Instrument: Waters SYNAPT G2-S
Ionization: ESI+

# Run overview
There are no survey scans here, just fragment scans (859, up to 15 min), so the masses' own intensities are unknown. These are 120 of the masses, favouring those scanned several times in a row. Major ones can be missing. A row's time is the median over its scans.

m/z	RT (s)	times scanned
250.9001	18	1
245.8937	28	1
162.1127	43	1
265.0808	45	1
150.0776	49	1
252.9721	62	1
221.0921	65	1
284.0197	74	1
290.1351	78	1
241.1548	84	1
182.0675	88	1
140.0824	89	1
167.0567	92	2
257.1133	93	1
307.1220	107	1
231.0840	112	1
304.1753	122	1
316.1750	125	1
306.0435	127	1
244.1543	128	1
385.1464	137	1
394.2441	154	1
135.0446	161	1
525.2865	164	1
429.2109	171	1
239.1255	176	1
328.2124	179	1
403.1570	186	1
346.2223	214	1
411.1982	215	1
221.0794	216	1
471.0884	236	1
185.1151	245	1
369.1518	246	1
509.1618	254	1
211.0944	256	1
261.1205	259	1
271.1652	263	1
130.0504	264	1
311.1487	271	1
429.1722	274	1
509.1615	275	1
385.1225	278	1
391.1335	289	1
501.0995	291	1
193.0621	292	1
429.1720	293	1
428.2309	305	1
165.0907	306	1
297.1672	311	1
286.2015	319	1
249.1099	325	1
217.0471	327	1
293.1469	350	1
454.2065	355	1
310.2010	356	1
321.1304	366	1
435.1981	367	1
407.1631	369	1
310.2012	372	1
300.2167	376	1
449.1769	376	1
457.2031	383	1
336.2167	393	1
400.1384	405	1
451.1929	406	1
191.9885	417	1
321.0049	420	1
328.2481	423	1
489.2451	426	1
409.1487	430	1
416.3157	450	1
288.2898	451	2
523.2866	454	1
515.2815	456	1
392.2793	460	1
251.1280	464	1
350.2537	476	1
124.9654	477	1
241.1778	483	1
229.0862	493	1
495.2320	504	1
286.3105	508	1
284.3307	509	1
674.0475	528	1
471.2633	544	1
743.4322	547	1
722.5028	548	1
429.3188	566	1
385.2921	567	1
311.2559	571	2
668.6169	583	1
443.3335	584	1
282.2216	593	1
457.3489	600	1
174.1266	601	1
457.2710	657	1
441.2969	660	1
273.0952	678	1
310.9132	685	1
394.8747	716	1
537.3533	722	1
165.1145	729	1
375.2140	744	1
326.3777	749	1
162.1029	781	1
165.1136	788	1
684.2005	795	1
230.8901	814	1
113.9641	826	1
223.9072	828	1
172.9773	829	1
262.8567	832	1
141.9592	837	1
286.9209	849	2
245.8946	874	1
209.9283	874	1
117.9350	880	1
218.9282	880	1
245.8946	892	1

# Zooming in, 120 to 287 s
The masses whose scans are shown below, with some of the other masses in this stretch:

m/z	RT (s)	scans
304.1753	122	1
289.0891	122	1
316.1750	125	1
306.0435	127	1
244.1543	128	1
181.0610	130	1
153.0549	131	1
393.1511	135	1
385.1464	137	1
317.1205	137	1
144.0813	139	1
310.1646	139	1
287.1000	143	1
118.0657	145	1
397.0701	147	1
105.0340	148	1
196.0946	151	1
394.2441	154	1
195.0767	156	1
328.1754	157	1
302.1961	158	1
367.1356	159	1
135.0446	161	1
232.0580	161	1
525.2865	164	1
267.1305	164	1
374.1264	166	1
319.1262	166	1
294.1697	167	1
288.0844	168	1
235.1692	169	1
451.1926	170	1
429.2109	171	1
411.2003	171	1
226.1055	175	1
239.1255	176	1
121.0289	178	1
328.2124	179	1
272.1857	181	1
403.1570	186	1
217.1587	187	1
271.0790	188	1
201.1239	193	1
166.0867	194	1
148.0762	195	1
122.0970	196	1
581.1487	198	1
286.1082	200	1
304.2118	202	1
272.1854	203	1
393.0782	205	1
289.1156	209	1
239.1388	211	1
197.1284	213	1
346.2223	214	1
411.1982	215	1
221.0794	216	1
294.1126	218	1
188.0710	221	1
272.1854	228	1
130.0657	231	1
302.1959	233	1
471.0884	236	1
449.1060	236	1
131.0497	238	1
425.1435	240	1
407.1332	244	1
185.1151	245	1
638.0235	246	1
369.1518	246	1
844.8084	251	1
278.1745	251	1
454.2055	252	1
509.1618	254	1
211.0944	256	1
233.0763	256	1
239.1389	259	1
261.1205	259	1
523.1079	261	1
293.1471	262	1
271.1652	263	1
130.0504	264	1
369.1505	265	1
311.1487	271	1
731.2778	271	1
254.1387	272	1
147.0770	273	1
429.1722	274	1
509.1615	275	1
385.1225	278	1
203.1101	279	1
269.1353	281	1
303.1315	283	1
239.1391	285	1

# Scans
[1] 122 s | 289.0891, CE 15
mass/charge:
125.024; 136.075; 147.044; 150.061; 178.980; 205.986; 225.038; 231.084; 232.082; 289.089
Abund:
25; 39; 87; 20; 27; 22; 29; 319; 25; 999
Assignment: Best ion formula, uncertain: C10H18NaO8+. A better scan would help confirm this.
Assigned peaks:
- 125.024: C6H5O3+
- 147.044: C9H7O2+
- 231.084: C8H16NaO6+
- 289.089: precursor

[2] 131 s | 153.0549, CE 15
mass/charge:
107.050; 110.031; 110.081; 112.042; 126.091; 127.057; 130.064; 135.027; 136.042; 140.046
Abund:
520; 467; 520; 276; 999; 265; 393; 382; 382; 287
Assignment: Neutral losses: CH2O2 to 107.050. No confident formula. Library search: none.

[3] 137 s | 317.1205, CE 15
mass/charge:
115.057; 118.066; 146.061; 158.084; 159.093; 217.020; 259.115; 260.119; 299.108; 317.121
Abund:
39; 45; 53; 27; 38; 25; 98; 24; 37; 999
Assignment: Small ions: 118.066 C8H8N+. No confident formula. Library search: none.

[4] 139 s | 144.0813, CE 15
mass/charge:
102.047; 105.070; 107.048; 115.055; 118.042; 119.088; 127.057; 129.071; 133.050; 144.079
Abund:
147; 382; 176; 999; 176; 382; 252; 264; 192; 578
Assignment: Best ion formula, uncertain: C10H10N+.

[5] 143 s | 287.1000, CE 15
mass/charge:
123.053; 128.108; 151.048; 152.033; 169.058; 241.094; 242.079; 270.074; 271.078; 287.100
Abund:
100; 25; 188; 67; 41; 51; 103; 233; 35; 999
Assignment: C13H16N2O4, seen as [M+Na]+; assigned to Phenylacetylglutamine, NC(=O)CCC(NC(=O)Cc1ccccc1)C(=O)O.
Ranked candidates for C13H16N2O4 [M+Na]+:
- Phenylacetylglutamine, NC(=O)CCC(NC(=O)Cc1ccccc1)C(=O)O, p=0.91
- something else, p=0.09
Assigned peaks:
- 123.053: C4H8N2NaO+
- 128.108: C7H14NO+
- 151.048: C5H8N2NaO2+
- 152.033: C5H7NNaO3+
- 169.058: C5H10N2NaO3+
- 241.094: C12H14N2NaO2+
- 242.079: C12H13NNaO3+
- 270.074: C13H13NNaO4+
- 287.100: precursor

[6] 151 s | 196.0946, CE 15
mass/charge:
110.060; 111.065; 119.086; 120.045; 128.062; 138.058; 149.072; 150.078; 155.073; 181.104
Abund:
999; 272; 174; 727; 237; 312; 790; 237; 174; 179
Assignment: Best ion formula, uncertain: C8H15NNaO3+. May be an in-source fragment. Much of the strong signal is not assigned to this ion.

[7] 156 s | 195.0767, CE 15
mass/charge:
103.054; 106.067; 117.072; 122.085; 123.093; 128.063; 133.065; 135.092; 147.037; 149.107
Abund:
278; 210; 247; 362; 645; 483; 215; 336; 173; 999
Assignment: Small ions: 123.093 C7H11N2+. No confident formula. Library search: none.

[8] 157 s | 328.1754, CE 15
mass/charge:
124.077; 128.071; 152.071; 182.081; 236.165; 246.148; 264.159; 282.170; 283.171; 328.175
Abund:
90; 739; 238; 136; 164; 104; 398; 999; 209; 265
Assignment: Ion C16H26NO6+, likely [M+H]+ of C16H25NO6; structure open.
Assigned peaks:
- 124.077: C7H10NO+
- 128.071: C6H10NO2+
- 152.071: C8H10NO2+
- 182.081: C9H12NO3+
- 236.165: C14H22NO2+
- 246.148: C15H20NO2+
- 264.159: C15H22NO3+
- 282.170: C15H24NO4+
- 328.175: precursor

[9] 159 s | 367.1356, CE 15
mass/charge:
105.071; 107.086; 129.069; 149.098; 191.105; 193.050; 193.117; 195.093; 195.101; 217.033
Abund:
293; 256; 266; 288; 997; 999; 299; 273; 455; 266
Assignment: Neutral losses: C6H8O6 to 191.105. Small ions: 107.086 C8H11+, 105.071 C8H9+. No confident formula. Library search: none.

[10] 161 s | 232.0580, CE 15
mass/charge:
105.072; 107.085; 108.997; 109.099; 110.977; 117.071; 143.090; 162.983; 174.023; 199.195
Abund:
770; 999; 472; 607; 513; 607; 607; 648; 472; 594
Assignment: Best ion formula, uncertain: C10H11NNaO4+. This ion alone may not settle the call. Much of the strong signal is not assigned to this ion.

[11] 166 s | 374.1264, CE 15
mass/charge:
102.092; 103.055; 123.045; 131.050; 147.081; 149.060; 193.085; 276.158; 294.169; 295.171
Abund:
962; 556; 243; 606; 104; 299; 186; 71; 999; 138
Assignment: Ion C16H24NO7S+, likely [M+H]+ of C16H23NO7S; structure open.
Ranked candidates for C16H23NO7S [M+H]+:
- O=C(CCCCc1ccc(O)c(OS(=O)(=O)O)c1)N1CCC(O)CC1, p=0.31
- something else, p=0.69
Assigned peaks:
- 102.092: C5H12NO+
- 103.055: C8H7+
- 123.045: C7H7O2+
- 131.050: C9H7O+
- 147.081: C10H11O+
- 149.060: C9H9O2+
- 193.085: C11H13O3+
- 276.158: C16H22NO3+
- 294.169: C16H24NO4+

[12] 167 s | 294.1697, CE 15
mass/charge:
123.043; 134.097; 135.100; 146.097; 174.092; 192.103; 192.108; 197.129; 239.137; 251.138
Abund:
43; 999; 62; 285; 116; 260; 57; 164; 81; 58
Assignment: Best ion formula, uncertain: C16H24NO4+.
Assigned peaks:
- 123.043: C7H7O2+
- 134.097: C9H12N+
- 146.097: C10H12N+
- 174.092: C11H12NO+
- 192.103: C11H14NO2+

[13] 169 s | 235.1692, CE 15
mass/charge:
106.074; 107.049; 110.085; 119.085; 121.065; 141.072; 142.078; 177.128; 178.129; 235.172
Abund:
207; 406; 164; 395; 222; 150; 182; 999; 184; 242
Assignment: Composition C15H23O2+; not identified further.
Ranked candidates for C15H22O2 [M+H]+:
- Curcumenone, CC(=O)CCC1C2CC(=C(C)C)C(=O)CC12C, p=0.18
- something else, p=0.82
Assigned peaks:
- 107.049: C7H7O+
- 119.085: C9H11+
- 121.065: C8H9O+
- 177.128: C12H17O+
- 235.172: precursor

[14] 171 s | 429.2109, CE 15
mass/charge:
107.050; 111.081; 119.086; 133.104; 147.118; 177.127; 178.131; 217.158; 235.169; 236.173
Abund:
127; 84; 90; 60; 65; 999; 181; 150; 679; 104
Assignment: Ion C21H33O9+, likely [M+H]+ of C21H32O9; structure open.
Assigned peaks:
- 107.050: C7H7O+
- 111.081: C7H11O+
- 119.086: C9H11+
- 147.118: C11H15+
- 177.127: C12H17O+
- 217.158: C15H21O+
- 235.169: C15H23O2+

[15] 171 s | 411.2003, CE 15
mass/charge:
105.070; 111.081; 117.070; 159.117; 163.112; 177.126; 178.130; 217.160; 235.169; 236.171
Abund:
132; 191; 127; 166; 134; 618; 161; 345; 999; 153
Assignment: Appears at about the same time as scan 14, and together they fit one molecule, C21H32O9, as [M+H]+ there and [M+H-H2O]+ here. The ion is then C21H31O8+.
Ranked candidates for C21H30O8 [M+H]+:
- AR-1C4972, CC1CCC2C(C(=O)OC3OC(C(=O)O)C(O)C(O)C3O)=CC3CC(C)(C)CC132, p=0.19
- something else, p=0.81
Assigned peaks:
- 105.070: C8H9+
- 111.081: C7H11O+
- 117.070: C9H9+
- 159.117: C12H15+
- 163.112: C11H15O+
- 217.160: C15H21O+
- 235.169: C15H23O2+

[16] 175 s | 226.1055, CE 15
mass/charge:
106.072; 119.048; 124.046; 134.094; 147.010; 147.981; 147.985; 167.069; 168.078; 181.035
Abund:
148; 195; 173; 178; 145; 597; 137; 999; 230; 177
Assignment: No confident formula. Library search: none.

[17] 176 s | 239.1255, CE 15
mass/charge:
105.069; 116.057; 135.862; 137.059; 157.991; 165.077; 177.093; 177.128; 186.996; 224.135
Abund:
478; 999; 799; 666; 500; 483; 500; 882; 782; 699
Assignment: No confident formula. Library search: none.

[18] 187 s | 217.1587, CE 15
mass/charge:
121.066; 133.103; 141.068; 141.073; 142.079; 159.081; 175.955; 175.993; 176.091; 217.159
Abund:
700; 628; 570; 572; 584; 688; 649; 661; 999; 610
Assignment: Best ion formula, uncertain: C15H21O+. Much of the strong signal is not assigned to this ion.

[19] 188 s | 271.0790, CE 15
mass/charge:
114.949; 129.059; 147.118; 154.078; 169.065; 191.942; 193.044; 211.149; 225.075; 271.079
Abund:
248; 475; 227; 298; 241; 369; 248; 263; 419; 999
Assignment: Best ion formula, uncertain: C15H12NO4+. What was isolated is the M+1 isotope of that ion.

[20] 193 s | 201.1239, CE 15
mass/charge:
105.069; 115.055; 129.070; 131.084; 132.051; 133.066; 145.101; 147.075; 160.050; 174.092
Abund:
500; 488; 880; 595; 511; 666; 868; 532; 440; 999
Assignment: Small ions: 147.075 C5H11N2O3+. No confident formula. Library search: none. The spectrum may be mixed.

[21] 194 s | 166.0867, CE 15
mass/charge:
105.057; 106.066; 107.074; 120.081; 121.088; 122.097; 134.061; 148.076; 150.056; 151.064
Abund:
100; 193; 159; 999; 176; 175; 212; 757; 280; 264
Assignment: Composition C9H12NO2+; not identified further. Likely class: Benzene and substituted derivatives.
Assigned peaks:
- 106.066: C7H8N+
- 120.081: C8H10N+
- 122.097: C8H12N+
- 134.061: C8H8NO+
- 148.076: C9H10NO+
- 150.056: C8H8NO2+

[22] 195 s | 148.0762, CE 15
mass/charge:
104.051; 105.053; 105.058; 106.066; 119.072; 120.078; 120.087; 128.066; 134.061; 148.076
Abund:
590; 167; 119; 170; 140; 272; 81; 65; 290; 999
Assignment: Composition C9H10NO+; not identified further.
Assigned peaks:
- 104.051: C7H6N+
- 106.066: C7H8N+
- 134.061: C8H8NO+
- 148.076: precursor

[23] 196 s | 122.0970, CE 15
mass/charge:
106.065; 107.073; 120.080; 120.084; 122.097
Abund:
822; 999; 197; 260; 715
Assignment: Tentatively N,N-Dimethylaniline, CN(C)c1ccccc1 (C8H11N, [M+H]+).
Ranked candidates for C8H11N [M+H]+:
- N,N-Dimethylaniline, CN(C)c1ccccc1, p=0.58
- 2,4,6-Trimethylpyridine, Cc1cc(C)nc(C)c1, p=0.05
- something else, p=0.37
Assigned peaks:
- 106.065: C7H8N+
- 122.097: precursor

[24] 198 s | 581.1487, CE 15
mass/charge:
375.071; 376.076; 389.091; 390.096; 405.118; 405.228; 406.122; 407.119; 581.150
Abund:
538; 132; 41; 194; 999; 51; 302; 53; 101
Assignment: Composition C26H29O15+; not identified further.
Assigned peaks:
- 375.071: C18H15O9+
- 389.091: C12H21O14+
- 405.118: C20H21O9+
- 407.119: C16H23O12+
- 581.150: precursor

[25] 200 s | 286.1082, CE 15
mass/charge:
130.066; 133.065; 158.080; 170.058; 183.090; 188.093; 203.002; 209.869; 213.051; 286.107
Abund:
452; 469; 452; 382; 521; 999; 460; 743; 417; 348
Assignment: Small ions: 130.066 C9H8N+. Often a marker: 130.066 (indole methylene); isomers are possible. No confident formula. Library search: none.

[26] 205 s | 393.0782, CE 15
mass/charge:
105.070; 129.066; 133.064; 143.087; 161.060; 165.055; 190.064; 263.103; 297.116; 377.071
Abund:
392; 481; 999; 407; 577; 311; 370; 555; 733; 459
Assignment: No confident formula. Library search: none.

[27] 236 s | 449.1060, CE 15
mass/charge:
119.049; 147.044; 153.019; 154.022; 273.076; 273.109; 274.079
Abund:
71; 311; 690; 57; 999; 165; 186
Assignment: Composition C21H21O11+; not identified further.
Assigned peaks:
- 119.049: C8H7O+
- 147.044: C9H7O2+
- 153.019: C7H5O4+
- 273.076: C15H13O5+

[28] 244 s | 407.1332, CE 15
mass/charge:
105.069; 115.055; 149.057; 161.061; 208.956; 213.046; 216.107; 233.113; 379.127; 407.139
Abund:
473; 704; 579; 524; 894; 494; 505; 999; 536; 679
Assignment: Best ion formula, uncertain: C20H23O9+. This ion alone may not settle the call. Much of the strong signal is not assigned to this ion.

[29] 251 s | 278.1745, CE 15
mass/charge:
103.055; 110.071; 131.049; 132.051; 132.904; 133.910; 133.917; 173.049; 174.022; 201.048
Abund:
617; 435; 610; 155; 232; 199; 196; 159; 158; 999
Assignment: Small ions: 103.055 C8H7+. No confident formula. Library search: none.

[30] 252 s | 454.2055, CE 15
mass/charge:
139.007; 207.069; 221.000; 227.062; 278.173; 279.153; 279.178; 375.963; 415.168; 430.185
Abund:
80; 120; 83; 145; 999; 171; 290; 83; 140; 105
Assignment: Neutral losses: C6H8O6 to 278.173. No confident formula. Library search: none.

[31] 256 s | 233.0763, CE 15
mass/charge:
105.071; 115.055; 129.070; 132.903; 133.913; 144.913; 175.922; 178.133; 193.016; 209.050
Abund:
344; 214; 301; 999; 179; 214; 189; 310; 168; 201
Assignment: Small ions: 115.055 C9H7+, 105.071 C8H9+. No confident formula. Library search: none.

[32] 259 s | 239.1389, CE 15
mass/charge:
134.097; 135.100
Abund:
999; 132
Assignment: Ion C12H19N2O3+, likely [M+H]+ of C12H18N2O3; structure open.
Ranked candidates for C12H18N2O3 [M+H]+:
- CC(=O)NC(CCCCn1cccc1)C(=O)O (in silico), p=0.21
- something else, p=0.79
Assigned peaks:
- 134.097: C9H12N+

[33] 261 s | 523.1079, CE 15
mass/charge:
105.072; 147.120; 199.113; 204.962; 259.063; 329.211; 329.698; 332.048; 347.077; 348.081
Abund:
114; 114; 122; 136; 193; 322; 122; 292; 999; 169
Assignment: Best ion formula, uncertain: C23H23O14+.

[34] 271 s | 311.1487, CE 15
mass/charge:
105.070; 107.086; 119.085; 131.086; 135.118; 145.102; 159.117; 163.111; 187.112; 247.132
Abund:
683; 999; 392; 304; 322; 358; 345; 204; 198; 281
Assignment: Ion C16H23O6+, likely [M+H]+ of C16H22O6; structure open.
Assigned peaks:
- 105.070: C8H9+
- 107.086: C8H11+
- 119.085: C9H11+
- 131.086: C10H11+
- 135.118: C10H15+
- 145.102: C11H13+
- 159.117: C12H15+
- 163.111: C11H15O+
- 187.112: C13H15O+
- 247.132: C15H19O3+

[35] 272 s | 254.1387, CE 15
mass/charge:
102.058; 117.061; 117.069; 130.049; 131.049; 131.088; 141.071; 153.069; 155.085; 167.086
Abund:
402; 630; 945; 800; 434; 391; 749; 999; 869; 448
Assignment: Best ion formula, uncertain: C13H20NO4+. Much of the strong signal is not assigned to this ion.

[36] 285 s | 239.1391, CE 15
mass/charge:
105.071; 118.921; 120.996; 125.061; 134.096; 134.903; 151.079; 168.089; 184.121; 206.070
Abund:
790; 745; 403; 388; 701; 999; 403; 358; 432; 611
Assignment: Best ion formula, uncertain: C12H19N2O3+. This ion alone may not settle the call. Much of the strong signal is not assigned to this ion.

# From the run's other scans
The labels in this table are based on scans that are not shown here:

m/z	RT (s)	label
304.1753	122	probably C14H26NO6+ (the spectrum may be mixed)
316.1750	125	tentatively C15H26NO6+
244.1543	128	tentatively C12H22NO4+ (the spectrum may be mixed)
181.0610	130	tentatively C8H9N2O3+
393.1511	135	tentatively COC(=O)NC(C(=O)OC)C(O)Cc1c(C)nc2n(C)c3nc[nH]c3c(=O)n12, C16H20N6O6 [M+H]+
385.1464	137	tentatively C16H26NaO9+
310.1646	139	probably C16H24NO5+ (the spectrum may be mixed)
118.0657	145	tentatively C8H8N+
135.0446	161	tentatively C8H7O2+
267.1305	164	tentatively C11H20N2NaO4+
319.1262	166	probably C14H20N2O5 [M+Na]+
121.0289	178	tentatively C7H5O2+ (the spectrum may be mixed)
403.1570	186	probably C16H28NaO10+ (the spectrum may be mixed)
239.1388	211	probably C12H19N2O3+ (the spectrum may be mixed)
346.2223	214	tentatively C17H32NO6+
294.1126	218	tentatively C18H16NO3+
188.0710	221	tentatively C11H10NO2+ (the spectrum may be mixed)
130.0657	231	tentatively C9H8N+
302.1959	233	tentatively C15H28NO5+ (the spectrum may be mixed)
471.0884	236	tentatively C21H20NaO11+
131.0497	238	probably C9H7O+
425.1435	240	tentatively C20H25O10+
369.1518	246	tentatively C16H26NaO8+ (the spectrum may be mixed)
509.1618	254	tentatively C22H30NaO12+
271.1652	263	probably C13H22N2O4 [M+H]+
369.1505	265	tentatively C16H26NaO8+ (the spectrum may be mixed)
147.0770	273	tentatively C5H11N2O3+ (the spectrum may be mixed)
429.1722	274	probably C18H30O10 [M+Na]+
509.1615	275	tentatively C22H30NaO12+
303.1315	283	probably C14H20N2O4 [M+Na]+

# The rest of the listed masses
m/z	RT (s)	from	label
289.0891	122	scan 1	tentatively C10H18NaO8+
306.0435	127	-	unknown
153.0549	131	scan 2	unknown
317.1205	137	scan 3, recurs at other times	unknown (perhaps background, or a peak's tail)
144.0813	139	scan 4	tentatively C10H10N+
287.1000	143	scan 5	Phenylacetylglutamine, C13H16N2O4 [M+Na]+
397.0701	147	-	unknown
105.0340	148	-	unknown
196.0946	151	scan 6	tentatively C8H15NNaO3+ (the spectrum may be mixed)
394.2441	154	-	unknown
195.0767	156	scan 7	unknown
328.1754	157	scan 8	probably C16H25NO6 [M+H]+
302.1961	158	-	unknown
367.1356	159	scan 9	unknown
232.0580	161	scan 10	tentatively C10H11NNaO4+ (the spectrum may be mixed)
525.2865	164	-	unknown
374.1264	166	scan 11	probably C16H23NO7S [M+H]+
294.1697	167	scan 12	tentatively C16H24NO4+
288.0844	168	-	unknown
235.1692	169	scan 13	C15H23O2+
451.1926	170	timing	probably [M+Na]+ of the molecule that gives 429.2109 (C21H32O9)
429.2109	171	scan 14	probably C21H32O9 [M+H]+
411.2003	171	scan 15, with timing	probably [M+H-H2O]+ of the molecule that gives 429.2109 (C21H32O9)
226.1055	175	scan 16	unknown
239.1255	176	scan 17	unknown
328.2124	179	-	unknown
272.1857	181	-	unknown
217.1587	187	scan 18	tentatively C15H21O+ (the spectrum may be mixed)
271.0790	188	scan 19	perhaps an isotope peak of C15H12NO4+
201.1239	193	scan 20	unknown
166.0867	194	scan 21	C9H12NO2+
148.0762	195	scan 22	C9H10NO+
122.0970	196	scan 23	tentatively N,N-Dimethylaniline, C8H11N [M+H]+, usually a lab contaminant
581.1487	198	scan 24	C26H29O15+
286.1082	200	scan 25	unknown
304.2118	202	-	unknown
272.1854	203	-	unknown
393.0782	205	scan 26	unknown
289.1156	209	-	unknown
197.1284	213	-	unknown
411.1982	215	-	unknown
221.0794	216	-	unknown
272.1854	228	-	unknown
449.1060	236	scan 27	C21H21O11+
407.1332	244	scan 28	tentatively C20H23O9+ (the spectrum may be mixed)
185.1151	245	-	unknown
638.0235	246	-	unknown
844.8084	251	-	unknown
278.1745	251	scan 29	unknown
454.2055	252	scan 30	unknown
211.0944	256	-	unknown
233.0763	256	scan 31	unknown
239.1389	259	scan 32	probably C12H18N2O3 [M+H]+
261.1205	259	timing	probably [M+Na]+ of the molecule that gives 239.1389 (C12H18N2O3)
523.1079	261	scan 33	tentatively C23H23O14+
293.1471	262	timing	probably [M+Na]+ of the molecule that gives 271.1652 (C13H22N2O4)
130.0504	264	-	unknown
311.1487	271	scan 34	probably C16H22O6 [M+H]+
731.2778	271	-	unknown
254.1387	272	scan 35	tentatively C13H20NO4+ (the spectrum may be mixed)
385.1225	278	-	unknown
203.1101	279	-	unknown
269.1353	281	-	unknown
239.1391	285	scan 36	tentatively C12H19N2O3+ (the spectrum may be mixed)

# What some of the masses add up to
- At 171 s, 3 masses probably come from one molecule, C21H32O9: 429.2109 [M+H]+, 451.1926 [M+Na]+ and 411.2003 [M+H-H2O]+.
- At 259 s, 2 masses probably come from one molecule, C12H18N2O3: 239.1389 [M+H]+ and 261.1205 [M+Na]+.
- At 263 s, 2 masses probably come from one molecule, C13H22N2O4: 271.1652 [M+H]+ and 293.1471 [M+Na]+.